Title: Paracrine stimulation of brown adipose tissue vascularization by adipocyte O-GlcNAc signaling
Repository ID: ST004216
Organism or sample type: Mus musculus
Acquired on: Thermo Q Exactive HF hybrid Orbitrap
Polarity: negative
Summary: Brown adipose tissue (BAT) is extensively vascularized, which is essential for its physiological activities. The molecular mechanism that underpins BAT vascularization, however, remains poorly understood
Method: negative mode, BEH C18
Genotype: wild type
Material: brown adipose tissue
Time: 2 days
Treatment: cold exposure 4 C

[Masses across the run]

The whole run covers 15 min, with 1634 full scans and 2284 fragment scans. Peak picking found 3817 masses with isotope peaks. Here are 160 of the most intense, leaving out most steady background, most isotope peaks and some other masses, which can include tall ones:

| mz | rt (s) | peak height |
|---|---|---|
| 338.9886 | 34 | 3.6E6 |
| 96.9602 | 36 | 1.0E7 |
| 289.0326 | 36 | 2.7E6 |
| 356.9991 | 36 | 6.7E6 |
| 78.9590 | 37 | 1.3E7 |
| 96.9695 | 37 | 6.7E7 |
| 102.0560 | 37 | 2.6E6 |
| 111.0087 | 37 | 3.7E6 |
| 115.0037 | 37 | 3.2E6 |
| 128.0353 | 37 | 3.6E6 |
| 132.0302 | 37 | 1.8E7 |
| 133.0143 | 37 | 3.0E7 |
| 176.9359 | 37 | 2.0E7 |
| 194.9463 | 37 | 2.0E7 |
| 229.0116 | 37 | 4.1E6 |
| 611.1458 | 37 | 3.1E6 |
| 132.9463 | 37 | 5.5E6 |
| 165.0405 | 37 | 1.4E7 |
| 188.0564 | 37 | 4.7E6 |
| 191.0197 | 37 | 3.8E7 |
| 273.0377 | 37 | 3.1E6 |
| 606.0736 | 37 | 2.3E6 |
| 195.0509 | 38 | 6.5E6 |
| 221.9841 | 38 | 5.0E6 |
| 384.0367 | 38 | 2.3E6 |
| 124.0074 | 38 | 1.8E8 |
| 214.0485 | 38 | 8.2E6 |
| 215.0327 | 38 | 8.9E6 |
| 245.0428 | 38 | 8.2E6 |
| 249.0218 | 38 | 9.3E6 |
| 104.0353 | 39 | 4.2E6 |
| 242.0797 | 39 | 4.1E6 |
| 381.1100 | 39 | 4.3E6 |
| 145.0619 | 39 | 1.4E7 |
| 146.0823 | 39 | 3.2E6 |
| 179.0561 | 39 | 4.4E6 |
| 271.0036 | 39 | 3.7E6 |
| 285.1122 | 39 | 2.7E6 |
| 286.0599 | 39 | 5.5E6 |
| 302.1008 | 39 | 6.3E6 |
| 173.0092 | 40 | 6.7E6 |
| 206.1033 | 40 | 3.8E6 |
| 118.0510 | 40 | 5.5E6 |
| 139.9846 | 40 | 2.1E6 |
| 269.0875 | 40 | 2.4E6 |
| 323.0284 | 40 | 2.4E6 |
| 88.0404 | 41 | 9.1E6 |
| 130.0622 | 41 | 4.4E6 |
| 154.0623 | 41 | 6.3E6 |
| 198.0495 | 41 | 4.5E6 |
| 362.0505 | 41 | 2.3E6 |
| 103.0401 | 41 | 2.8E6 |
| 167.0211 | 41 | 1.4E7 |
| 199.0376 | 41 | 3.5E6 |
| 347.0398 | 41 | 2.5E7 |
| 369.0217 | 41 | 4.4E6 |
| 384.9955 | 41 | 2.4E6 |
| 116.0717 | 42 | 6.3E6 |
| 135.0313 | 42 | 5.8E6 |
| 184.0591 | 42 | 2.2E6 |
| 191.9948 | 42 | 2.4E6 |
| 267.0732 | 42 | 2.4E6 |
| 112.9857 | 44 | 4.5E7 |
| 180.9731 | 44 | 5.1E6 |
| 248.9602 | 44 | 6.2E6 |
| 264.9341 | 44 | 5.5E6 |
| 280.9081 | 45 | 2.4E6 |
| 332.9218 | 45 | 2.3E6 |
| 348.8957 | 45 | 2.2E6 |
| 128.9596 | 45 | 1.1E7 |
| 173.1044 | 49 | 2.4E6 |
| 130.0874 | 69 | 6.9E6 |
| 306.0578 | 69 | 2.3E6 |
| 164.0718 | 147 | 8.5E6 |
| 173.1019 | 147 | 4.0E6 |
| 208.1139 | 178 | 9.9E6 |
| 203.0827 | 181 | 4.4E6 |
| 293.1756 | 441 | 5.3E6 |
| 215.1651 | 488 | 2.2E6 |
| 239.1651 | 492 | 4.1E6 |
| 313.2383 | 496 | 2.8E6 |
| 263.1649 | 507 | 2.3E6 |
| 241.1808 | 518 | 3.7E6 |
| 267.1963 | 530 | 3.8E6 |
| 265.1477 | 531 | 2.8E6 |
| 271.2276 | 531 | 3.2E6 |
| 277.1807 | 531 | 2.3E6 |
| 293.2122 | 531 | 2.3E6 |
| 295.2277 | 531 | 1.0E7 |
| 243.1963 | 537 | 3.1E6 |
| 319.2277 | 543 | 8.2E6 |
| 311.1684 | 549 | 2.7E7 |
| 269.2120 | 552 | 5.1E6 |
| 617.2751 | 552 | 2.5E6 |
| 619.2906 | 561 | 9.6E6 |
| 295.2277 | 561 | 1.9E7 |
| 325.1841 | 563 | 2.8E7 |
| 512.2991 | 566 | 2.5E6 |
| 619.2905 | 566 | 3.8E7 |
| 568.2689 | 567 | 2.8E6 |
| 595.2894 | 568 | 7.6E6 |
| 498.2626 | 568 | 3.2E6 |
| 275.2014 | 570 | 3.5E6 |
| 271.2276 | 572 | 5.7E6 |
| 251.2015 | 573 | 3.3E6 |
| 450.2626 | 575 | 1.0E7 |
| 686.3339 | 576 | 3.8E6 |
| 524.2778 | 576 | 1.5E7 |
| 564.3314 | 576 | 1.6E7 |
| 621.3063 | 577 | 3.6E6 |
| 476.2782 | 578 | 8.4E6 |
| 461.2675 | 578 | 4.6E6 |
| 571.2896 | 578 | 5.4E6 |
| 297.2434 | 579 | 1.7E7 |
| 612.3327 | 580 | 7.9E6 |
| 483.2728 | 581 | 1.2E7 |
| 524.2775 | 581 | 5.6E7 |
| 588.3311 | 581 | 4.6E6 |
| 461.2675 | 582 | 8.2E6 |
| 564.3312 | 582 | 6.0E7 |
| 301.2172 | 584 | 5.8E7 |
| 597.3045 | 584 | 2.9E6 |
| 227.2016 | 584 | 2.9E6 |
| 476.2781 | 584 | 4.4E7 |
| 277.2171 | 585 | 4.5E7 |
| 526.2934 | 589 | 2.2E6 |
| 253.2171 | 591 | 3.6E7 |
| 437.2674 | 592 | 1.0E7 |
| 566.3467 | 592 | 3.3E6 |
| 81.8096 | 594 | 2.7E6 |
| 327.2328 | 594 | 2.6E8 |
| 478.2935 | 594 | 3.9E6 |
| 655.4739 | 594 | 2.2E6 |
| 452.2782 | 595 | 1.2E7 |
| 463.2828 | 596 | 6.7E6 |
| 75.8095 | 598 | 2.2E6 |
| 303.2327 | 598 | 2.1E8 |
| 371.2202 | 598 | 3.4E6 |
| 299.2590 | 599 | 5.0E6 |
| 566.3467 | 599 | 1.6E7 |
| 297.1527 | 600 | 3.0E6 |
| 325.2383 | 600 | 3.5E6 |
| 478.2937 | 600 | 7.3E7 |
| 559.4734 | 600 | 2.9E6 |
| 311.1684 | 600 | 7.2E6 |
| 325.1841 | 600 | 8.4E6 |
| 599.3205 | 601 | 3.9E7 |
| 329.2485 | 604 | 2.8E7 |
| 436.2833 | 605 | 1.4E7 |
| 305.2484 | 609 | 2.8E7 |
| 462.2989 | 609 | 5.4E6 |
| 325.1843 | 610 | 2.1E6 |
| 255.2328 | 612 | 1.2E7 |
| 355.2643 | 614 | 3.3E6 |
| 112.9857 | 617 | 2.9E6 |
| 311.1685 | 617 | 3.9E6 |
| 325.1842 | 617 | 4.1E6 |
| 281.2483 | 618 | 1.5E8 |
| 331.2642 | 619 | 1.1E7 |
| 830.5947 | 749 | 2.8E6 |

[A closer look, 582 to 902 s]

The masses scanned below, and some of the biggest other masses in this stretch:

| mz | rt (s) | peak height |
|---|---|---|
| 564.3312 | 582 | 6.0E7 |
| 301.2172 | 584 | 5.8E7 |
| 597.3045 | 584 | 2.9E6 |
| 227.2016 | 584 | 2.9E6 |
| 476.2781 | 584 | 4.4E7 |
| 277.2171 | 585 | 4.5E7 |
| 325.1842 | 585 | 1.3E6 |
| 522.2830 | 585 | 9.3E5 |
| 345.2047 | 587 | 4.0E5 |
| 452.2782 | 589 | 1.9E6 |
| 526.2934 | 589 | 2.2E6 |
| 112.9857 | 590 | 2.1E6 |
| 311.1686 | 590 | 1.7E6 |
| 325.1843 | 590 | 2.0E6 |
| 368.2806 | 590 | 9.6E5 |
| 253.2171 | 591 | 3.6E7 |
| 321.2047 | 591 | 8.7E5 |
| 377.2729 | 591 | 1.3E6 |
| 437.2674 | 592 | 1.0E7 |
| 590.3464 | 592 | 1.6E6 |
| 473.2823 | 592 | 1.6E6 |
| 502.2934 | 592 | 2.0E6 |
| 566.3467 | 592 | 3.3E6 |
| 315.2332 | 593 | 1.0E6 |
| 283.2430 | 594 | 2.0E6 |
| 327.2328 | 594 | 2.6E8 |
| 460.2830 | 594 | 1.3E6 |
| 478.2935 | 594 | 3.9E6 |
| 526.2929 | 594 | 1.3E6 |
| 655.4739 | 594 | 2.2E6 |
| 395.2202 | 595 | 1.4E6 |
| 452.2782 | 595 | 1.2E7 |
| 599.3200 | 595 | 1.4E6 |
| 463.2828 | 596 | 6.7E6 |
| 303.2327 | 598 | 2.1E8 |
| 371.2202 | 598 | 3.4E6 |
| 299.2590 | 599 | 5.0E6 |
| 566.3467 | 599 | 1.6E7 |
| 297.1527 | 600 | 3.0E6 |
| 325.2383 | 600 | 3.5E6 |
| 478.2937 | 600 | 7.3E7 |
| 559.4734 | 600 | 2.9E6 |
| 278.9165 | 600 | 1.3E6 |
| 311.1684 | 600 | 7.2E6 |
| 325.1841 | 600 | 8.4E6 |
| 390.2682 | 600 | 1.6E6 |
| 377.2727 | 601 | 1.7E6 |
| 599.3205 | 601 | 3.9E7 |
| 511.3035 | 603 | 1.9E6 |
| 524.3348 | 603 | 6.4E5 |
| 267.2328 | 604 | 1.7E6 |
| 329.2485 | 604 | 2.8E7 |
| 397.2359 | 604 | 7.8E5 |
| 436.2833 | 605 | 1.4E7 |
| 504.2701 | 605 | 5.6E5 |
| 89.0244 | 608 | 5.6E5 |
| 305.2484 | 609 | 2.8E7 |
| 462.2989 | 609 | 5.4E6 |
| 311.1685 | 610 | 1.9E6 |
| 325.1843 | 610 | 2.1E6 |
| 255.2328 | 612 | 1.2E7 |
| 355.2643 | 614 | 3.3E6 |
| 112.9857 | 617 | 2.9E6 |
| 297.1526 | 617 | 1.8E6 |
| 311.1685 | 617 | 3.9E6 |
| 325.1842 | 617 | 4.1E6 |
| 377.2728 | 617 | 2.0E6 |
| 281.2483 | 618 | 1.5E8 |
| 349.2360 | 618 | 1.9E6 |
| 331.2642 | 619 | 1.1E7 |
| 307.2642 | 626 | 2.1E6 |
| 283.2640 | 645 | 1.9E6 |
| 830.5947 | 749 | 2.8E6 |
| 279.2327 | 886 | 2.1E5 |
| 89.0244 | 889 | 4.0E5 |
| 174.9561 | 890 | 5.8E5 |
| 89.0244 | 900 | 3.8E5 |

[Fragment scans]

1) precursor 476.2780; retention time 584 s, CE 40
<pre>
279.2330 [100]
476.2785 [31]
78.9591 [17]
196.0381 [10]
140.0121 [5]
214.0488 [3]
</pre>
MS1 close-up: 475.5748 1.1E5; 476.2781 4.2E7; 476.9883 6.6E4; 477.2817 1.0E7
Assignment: lysophosphatidylethanolamine; LPE 18:2; C23H44NO7P; [M-H]-. The chain is known only by its carbons and double bonds.
Peak assignments:
- 78.9591 O3P-
- 140.0121 C2H7NO4P-
- 196.0381 C5H11NO5P-
- 279.2330 C18H31O2- (C5H12NO5P lost)
- 476.2785 C23H43NO7P- (precursor)

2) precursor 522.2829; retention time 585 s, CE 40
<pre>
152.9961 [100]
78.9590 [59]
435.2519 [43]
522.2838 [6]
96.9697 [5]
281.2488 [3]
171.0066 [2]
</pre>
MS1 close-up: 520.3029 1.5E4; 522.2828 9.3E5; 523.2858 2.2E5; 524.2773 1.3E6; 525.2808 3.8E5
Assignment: Elutes with scan 1, and together they fit one molecule, C23H44NO7P, as [M-H]- there and [M+HCOO]- here. The ion is then C24H45NO9P-.
Peak assignments:
- 78.9590 O3P-
- 96.9697 H2O4P-
- 152.9961 C3H6O5P-
- 435.2519 C21H40O7P- (C3H5NO2 lost)
- 522.2838 C24H45NO9P- (precursor)

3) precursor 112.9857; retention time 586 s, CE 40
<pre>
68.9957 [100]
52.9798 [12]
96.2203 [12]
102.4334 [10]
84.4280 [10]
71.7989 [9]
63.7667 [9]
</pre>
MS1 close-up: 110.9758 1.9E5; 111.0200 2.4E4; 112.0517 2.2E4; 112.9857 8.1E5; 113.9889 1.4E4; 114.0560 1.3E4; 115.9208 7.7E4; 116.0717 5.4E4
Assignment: Tentatively Trifluoroacetic acid, O=C(O)C(F)(F)F (C2HF3O2, [M-H]-). A better scan would help confirm this. (p = 0.54).
Structure candidates for C2HF3O2 [M-H]-, most likely first:
- Trifluoroacetic acid, O=C(O)C(F)(F)F (54%)
- 2,2-difluoro-2-hydroxyacetyl fluoride, O=C(F)C(O)(F)F (9%)
- difluoromethyl carbonofluoridate, O=C(F)OC(F)F (5%)
- not listed (32%)
Peak assignments:
- 68.9957 CF3- (CO2 lost)

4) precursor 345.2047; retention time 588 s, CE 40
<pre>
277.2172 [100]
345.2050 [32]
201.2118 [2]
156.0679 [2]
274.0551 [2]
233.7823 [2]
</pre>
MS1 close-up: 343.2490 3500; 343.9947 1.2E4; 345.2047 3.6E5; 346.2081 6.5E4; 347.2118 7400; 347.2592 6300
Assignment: Probably FA 18:3, C18H30O2, as [M-H+HCOONa]-. This ion alone may not settle the call. (p = 0.80).
Peak assignments:
- 277.2172 C18H29O2- (CHNaO2 lost)
- 345.2050 C19H30NaO4- (precursor)

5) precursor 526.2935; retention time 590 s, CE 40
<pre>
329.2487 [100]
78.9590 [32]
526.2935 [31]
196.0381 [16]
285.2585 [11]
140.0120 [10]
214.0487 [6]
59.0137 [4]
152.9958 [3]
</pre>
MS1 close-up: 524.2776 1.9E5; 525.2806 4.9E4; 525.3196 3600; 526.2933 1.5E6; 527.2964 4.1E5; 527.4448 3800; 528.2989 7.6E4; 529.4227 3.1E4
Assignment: lysophosphatidylethanolamine; LPE 22:5; C27H46NO7P; [M-H]-. Double-bond position and branching are not determined.
Peak assignments:
- 78.9590 O3P-
- 140.0120 C2H7NO4P-
- 196.0381 C5H11NO5P-
- 214.0487 C5H13NO6P-
- 285.2585 C21H33-
- 329.2487 C22H33O2- (C5H12NO5P lost)
- 526.2935 C27H45NO7P- (precursor)

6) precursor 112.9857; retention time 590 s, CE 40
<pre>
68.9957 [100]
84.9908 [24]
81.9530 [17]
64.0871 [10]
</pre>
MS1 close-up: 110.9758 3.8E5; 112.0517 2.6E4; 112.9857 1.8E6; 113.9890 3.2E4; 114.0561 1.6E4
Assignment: Likely formula C2HF3O2 ([M-H]-, ion C2F3O2-). (p = 0.99).
Structure candidates for C2HF3O2 [M-H]-, most likely first:
- Trifluoroacetic acid, O=C(O)C(F)(F)F (41%)
- 2,2-difluoro-2-hydroxyacetyl fluoride, O=C(F)C(O)(F)F (23%)
- not listed (36%)
Peak assignments:
- 68.9957 CF3- (CO2 lost)
- 84.9908 CF3O- (CO lost)

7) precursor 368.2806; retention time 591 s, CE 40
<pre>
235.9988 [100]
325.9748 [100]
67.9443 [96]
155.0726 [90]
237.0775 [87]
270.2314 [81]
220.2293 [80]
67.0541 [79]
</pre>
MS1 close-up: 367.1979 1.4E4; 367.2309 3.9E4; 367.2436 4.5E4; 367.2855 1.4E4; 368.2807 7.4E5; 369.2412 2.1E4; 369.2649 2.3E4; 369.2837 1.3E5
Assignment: Best ion formula, uncertain: C21H38NO4-. A better scan would help confirm this.

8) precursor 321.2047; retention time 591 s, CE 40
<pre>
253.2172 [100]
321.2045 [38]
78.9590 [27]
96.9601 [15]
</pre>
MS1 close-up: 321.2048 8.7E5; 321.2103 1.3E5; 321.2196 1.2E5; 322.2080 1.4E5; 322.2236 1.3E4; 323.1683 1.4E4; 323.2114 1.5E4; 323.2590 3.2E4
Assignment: Best ion formula, uncertain: C17H30NaO4-. This ion alone may not settle the call. (p = 0.80).
Peak assignments:
- 253.2172 C16H29O2- (CHNaO2 lost)
- 321.2045 C17H30NaO4- (precursor)

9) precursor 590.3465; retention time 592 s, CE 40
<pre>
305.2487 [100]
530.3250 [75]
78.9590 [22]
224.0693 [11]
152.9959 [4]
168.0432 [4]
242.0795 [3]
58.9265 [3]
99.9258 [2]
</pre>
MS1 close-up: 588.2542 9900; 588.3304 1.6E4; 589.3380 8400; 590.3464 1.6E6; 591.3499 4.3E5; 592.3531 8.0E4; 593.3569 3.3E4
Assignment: Level 3: LPC 20:3 | C28H52NO7P | [M+HCOO]-. The chain is known only by its carbons and double bonds.
Peak assignments:
- 78.9590 O3P-
- 224.0693 C7H15NO5P-
- 305.2487 C20H33O2-
- 530.3250 C27H49NO7P- (C2H4O2 lost)

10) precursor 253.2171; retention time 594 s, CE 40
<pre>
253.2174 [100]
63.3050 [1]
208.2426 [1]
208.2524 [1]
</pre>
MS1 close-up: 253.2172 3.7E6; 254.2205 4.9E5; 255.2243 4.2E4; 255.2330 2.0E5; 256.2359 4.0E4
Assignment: Best ion formula, uncertain: C16H29O2-. A better scan would help confirm this.

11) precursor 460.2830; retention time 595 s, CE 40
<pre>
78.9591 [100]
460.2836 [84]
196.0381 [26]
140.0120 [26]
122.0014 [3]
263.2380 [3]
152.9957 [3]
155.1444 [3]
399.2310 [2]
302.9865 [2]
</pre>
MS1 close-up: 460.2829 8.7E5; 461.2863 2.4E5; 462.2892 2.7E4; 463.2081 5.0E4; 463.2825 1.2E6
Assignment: A weak lead: LPE O-18:3, C23H44NO6P, [M-H]-. (p = 0.61).
Peak assignments:
- 78.9591 O3P-
- 140.0120 C2H7NO4P-
- 196.0381 C5H11NO5P-
- 460.2836 C23H43NO6P- (precursor)

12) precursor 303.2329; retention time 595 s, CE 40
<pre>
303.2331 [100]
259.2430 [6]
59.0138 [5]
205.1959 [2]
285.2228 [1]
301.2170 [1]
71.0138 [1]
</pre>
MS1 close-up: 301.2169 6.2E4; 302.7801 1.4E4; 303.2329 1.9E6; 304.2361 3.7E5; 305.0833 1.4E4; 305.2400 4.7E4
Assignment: [M-H]- of FA 20:4, C20H32O2; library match, given at the level the spectrum supports.
Peak assignments:
- 59.0138 C2H3O2-
- 71.0138 C3H3O2-
- 205.1959 C15H25- (C5H6O2 lost)
- 259.2430 C19H31- (CO2 lost)
- 285.2228 C20H29O- (H2O lost)
- 303.2331 C20H31O2- (precursor)

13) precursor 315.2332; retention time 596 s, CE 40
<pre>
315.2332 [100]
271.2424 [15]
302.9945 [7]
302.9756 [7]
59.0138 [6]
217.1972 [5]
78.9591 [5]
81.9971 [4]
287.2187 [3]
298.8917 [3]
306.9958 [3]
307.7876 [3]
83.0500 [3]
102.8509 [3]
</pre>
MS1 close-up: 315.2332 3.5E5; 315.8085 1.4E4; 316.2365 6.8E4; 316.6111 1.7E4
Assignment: Ion formula C21H31O2-; adduct and structure open.

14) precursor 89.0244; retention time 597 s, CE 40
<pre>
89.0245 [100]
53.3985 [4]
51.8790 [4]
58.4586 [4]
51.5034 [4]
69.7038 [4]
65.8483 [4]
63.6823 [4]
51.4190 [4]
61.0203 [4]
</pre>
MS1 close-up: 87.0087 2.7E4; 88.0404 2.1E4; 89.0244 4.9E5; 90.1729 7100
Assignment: Ion formula C3H5O3-; adduct and structure open. A better scan would help confirm this.

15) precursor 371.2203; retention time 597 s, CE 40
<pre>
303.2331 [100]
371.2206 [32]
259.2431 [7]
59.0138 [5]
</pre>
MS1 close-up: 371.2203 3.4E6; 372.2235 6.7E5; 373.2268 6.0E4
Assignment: Appears at about the same time as scan 12, and together they fit one molecule, C20H32O2, as [M-H]- there and [M-H+HCOONa]- here. Probably FA 20:4, C20H32O2, as [M-H+HCOONa]-. This ion alone may not settle the call. (p = 0.88).
Peak assignments:
- 59.0138 C2H3O2-
- 259.2431 C19H31- (C2HNaO4 lost)
- 303.2331 C20H31O2- (CHNaO2 lost)
- 371.2206 C21H32NaO4- (precursor)

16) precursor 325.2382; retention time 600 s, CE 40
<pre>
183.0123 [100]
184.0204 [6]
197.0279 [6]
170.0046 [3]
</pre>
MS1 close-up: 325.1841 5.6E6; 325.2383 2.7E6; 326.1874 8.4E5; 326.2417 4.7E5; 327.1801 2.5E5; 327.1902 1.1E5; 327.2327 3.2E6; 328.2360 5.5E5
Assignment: Ion formula C19H33O4-; adduct and structure open. This ion alone may not settle the call. The spectrum may be mixed.

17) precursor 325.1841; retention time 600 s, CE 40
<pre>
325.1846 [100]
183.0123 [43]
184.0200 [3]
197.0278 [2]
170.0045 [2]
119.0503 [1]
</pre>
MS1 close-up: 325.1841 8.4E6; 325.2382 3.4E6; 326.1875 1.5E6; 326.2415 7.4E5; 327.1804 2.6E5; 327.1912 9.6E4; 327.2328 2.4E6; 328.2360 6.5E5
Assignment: [M-H]- of C18H30O3S; a weak lead is 4-dodecan-6-ylbenzenesulfonic acid, CCCCCCC(CCCCC)c1ccc(S(=O)(=O)O)cc1 or something close to it. (p = 0.52).
Peak assignments:
- 183.0123 C8H7O3S- (C10H22 lost)
- 197.0278 C9H9O3S- (C9H20 lost)
- 325.1846 C18H29O3S- (precursor)

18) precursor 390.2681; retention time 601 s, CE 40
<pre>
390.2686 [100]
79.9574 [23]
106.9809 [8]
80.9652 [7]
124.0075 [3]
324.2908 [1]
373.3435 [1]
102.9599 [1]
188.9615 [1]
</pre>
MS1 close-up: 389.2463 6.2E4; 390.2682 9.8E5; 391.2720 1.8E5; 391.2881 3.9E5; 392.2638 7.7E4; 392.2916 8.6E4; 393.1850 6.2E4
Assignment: [M-H]- of C20H41NO4S; a weak lead is Tau-C18:0, CCCCCCCCCCCCCCCCCC(=O)NCCS(=O)(=O)O or something close to it. (p = 0.60).
Peak assignments:
- 80.9652 HO3S-
- 106.9809 C2H3O3S-
- 124.0075 C2H6NO3S-
- 324.2908 C20H38NO2- (H2O2S lost)
- 390.2686 C20H40NO4S- (precursor)

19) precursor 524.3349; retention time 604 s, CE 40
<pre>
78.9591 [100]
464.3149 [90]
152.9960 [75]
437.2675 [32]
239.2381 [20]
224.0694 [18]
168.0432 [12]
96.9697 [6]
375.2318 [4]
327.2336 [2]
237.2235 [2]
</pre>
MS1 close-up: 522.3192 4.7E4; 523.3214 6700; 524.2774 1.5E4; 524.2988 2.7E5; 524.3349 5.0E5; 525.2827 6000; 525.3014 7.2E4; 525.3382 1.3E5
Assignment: Likely formula C24H50NO6P ([M+HCOO]-, ion C25H51NO8P-). (p = 0.96). Likely class: Glycerophospholipids.
Peak assignments:
- 78.9591 O3P-
- 96.9697 H2O4P-
- 152.9960 C3H6O5P-
- 168.0432 C4H11NO4P-
- 224.0694 C7H15NO5P-
- 239.2381 C16H31O-
- 375.2318 C19H36O5P- (C6H15NO3 lost)
- 437.2675 C21H42O7P- (C4H9NO lost)
- 464.3149 C23H47NO6P- (C2H4O2 lost)

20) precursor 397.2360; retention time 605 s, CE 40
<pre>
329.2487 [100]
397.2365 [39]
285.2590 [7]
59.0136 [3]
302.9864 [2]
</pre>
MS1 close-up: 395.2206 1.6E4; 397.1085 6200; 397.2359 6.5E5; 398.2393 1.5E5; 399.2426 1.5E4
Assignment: Probably FA 22:5, C22H34O2, as [M-H+HCOONa]-. This ion alone may not settle the call. (p = 0.90).
Peak assignments:
- 285.2590 C21H33- (C2HNaO4 lost)
- 329.2487 C22H33O2- (CHNaO2 lost)
- 397.2365 C23H34NaO4- (precursor)

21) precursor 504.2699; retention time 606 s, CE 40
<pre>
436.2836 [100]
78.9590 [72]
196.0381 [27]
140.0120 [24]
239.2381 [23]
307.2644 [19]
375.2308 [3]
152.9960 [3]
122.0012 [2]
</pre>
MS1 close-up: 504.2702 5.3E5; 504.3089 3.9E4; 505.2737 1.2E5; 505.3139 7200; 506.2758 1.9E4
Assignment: Probably LPE O-16:1, C21H44NO6P, as [M-H+HCOONa]-. This ion alone may not settle the call. (p = 0.86).
Peak assignments:
- 78.9590 O3P-
- 239.2381 C16H31O-
- 307.2644 C20H35O2-
- 436.2836 C21H43NO6P- (CHNaO2 lost)

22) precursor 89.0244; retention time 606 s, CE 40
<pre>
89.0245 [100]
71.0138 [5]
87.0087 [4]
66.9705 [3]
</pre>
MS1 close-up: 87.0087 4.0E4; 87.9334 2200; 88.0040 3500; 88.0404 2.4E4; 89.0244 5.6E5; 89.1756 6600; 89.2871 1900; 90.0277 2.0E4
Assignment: Likely formula C3H6O3 ([M-H]-, ion C3H5O3-).

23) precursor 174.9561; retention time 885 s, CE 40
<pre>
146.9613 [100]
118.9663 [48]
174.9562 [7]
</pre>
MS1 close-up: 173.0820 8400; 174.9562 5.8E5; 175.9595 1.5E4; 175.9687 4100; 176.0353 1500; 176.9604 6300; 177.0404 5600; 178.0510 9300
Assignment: Likely inorganic or metal-containing ion. (p = 0.65)

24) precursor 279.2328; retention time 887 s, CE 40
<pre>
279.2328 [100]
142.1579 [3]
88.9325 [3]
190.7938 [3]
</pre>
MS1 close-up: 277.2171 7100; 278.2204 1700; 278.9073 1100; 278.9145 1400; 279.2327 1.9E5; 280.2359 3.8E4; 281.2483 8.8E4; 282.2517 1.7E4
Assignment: Best ion formula, uncertain: C18H31O2-.

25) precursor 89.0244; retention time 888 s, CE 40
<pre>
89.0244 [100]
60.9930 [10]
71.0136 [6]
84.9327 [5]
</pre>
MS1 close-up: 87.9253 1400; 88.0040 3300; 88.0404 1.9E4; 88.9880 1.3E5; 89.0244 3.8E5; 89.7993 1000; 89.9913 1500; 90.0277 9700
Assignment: Likely formula C3H6O3 ([M-H]-, ion C3H5O3-). (p = 0.80).
Peak assignments:
- 60.9930 CHO3- (C2H4 lost)
- 71.0136 C3H3O2- (H2O lost)
- 89.0244 C3H5O3- (precursor)

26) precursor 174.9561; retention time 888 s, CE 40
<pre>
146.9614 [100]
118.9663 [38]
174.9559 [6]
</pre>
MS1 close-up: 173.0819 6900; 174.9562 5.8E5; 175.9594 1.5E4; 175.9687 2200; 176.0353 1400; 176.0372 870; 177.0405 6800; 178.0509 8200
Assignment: Probably not a sample metabolite as such: calcium adduct ion, CaC3H3O6-. A better scan would help confirm this. (p = 0.87)

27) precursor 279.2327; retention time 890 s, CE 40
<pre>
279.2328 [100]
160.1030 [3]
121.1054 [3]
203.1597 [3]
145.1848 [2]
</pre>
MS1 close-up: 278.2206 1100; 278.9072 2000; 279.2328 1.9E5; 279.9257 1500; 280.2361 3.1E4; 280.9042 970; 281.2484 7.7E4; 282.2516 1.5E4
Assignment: Best ion formula, uncertain: C18H31O2-.

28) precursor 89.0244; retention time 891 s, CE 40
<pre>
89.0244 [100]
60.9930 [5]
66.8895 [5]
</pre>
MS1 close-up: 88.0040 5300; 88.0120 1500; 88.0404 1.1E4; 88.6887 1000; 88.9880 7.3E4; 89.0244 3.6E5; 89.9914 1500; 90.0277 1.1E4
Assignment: Ion formula C3H5O3-; adduct and structure open. A better scan would help confirm this. (p = 0.96).
Structure candidates for C3H6O3 [M-H]-, most likely first:
- monoethyl carbonate, CCOC(=O)O (31%)
- 2-hydroperoxypropanal, CC(C=O)OO (10%)
- Methoxyacetic acid, COCC(=O)O (6%)
- Glyceraldehyde, O=CC(O)CO (3%)
- not listed (50%)
Peak assignments:
- 60.9930 CHO3- (C2H4 lost)
- 89.0244 C3H5O3- (precursor)

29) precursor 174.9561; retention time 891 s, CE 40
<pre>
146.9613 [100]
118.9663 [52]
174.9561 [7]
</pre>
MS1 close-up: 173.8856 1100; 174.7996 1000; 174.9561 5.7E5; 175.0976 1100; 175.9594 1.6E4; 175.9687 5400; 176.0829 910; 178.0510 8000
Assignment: Likely inorganic or metal-containing ion. (p = 0.65)

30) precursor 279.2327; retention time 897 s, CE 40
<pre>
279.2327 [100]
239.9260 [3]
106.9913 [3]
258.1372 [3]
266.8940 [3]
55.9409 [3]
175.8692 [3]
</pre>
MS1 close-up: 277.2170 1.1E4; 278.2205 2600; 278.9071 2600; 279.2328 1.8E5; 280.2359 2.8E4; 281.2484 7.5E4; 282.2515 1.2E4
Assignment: Best ion formula, uncertain: C18H31O2-.

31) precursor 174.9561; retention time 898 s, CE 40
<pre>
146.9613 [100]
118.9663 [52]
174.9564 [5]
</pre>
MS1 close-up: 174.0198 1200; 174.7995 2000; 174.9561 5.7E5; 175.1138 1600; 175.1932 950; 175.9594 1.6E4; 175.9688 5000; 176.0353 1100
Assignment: Likely inorganic or metal-containing ion. (p = 0.65)

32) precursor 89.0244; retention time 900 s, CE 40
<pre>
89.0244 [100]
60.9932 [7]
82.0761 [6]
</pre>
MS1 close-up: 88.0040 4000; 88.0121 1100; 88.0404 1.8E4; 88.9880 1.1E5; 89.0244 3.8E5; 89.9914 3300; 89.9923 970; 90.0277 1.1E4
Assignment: [M-H]- of C3H6O3; a weak lead is Dihydroxyacetone, O=C(CO)CO or something close to it. A better scan would help confirm this. (p = 0.54).
Structure candidates for C3H6O3 [M-H]-, most likely first:
- Dihydroxyacetone, O=C(CO)CO (44%)
- 3-methyloxirane-2,2-diol, CC1OC1(O)O (9%)
- Lactic acid, CC(O)C(=O)O (5%)
- not listed (42%)
Peak assignments:
- 60.9932 CHO3- (C2H4 lost)
- 89.0244 C3H5O3- (precursor)

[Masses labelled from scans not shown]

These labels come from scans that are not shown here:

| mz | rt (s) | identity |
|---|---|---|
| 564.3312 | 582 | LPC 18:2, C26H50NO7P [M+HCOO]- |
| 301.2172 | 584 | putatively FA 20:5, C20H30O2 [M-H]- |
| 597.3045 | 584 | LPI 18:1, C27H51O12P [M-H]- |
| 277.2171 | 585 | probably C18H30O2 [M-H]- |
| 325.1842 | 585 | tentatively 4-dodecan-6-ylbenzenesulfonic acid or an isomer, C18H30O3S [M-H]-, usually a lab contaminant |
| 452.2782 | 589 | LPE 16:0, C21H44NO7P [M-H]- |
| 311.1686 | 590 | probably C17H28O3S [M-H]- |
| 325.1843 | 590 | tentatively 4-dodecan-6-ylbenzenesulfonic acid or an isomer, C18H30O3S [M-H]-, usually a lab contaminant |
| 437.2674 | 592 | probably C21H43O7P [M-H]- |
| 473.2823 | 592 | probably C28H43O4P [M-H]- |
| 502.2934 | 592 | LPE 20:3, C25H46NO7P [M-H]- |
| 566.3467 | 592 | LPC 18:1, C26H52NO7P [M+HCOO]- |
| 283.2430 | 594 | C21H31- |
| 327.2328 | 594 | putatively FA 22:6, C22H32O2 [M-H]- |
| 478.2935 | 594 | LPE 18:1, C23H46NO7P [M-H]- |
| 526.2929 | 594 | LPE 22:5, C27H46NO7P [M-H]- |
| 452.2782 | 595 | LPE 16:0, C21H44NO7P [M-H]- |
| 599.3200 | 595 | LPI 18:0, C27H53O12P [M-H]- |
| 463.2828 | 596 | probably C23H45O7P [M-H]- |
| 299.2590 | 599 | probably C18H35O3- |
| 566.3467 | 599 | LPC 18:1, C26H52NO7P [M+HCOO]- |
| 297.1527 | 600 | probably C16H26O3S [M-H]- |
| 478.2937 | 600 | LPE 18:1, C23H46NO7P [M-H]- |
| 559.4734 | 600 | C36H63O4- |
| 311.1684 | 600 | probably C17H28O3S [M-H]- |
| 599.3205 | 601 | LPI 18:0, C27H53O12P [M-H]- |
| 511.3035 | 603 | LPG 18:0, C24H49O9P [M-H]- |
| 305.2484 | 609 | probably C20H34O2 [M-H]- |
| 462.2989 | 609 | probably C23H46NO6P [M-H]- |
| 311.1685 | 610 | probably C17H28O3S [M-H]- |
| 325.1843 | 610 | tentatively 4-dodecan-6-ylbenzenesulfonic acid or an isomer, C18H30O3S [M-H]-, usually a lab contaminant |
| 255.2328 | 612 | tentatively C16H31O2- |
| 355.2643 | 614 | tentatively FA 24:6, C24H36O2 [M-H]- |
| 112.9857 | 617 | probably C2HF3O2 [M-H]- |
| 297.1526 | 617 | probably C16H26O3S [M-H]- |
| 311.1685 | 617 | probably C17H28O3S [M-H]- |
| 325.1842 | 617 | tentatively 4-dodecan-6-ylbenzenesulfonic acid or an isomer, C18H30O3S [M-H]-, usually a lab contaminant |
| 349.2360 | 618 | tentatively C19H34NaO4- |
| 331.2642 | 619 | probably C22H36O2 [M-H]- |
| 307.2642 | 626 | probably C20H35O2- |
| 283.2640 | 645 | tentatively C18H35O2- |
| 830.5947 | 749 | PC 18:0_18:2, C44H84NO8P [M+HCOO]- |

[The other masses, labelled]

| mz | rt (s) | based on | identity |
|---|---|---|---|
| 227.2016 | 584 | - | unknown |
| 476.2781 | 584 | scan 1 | LPE 18:2, C23H44NO7P [M-H]- |
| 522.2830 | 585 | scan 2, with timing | probably [M+HCOO]- of the molecule that gives 476.2781 (LPE 18:2) |
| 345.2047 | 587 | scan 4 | likely FA 18:3, C18H30O2 [M-H+HCOONa]- |
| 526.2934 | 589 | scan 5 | LPE 22:5, C27H46NO7P [M-H]- |
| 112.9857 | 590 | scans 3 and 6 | tentatively Trifluoroacetic acid, C2HF3O2 [M-H]-, usually a lab contaminant |
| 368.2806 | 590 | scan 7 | tentatively C21H38NO4- |
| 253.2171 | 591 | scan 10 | tentatively C16H29O2- |
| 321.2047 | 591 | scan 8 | tentatively C17H30NaO4- |
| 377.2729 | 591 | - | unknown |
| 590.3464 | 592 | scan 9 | LPC 20:3, C28H52NO7P [M+HCOO]- |
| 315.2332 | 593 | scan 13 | probably C21H31O2- |
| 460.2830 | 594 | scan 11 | tentatively LPE O-18:3, C23H44NO6P [M-H]- |
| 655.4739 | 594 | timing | probably [2M-H]- of the molecule that gives 327.2328 (putatively FA 22:6) |
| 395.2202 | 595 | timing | probably [M-H+HCOONa]- of the molecule that gives 327.2328 (putatively FA 22:6) |
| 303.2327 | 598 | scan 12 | putatively FA 20:4, C20H32O2 [M-H]- |
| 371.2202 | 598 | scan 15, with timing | probably [M-H+HCOONa]- of the molecule that gives 303.2327 (putatively FA 20:4) |
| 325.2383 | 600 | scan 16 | probably C19H33O4- (the spectrum may be mixed) |
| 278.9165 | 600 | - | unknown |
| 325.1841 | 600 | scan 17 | tentatively 4-dodecan-6-ylbenzenesulfonic acid or an isomer, C18H30O3S [M-H]-, usually a lab contaminant |
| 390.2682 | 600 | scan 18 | tentatively Tau-C18:0 or an isomer, C20H41NO4S [M-H]- |
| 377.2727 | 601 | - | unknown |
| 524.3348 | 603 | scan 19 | probably C24H50NO6P [M+HCOO]- |
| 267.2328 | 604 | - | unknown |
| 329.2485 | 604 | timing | probably [M-H]- of the molecule that gives 397.2359 (likely FA 22:5) |
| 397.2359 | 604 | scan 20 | likely FA 22:5, C22H34O2 [M-H+HCOONa]- |
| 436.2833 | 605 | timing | probably [M-H]- of the molecule that gives 504.2701 (likely LPE O-16:1) |
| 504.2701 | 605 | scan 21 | likely LPE O-16:1, C21H44NO6P [M-H+HCOONa]- |
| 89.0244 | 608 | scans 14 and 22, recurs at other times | probably C3H6O3 [M-H]- (perhaps background, or a peak's tail) |
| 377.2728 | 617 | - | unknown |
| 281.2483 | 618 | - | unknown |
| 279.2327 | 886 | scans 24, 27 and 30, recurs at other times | tentatively C18H31O2- (perhaps background, or a peak's tail) |
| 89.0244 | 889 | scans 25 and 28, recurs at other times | probably C3H6O3 [M-H]- (perhaps background, or a peak's tail) |
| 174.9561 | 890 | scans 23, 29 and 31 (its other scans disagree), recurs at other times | probably an inorganic or metal-containing ion (perhaps background, or a peak's tail) |
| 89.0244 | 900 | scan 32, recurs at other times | tentatively Dihydroxyacetone or an isomer, C3H6O3 [M-H]- (perhaps background, or a peak's tail) |

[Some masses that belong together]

- At 584 s, 2 masses probably come from one molecule, LPE 18:2 (C23H44NO7P): 476.2781 [M-H]- and 522.2830 [M+HCOO]-.
- At 594 s, 3 masses probably come from one molecule, putatively FA 22:6 (C22H32O2): 327.2328 [M-H]-, 395.2202 [M-H+HCOONa]- and 655.4739 [2M-H]-.
- At 598 s, 2 masses probably come from one molecule, putatively FA 20:4 (C20H32O2): 303.2327 [M-H]- and 371.2202 [M-H+HCOONa]-.
- At 604 s, 2 masses probably come from one molecule, likely FA 22:5 (C22H34O2): 397.2359 [M-H+HCOONa]- and 329.2485 [M-H]-.
- At 605 s, 2 masses probably come from one molecule, likely LPE O-16:1 (C21H44NO6P): 504.2701 [M-H+HCOONa]- and 436.2833 [M-H]-.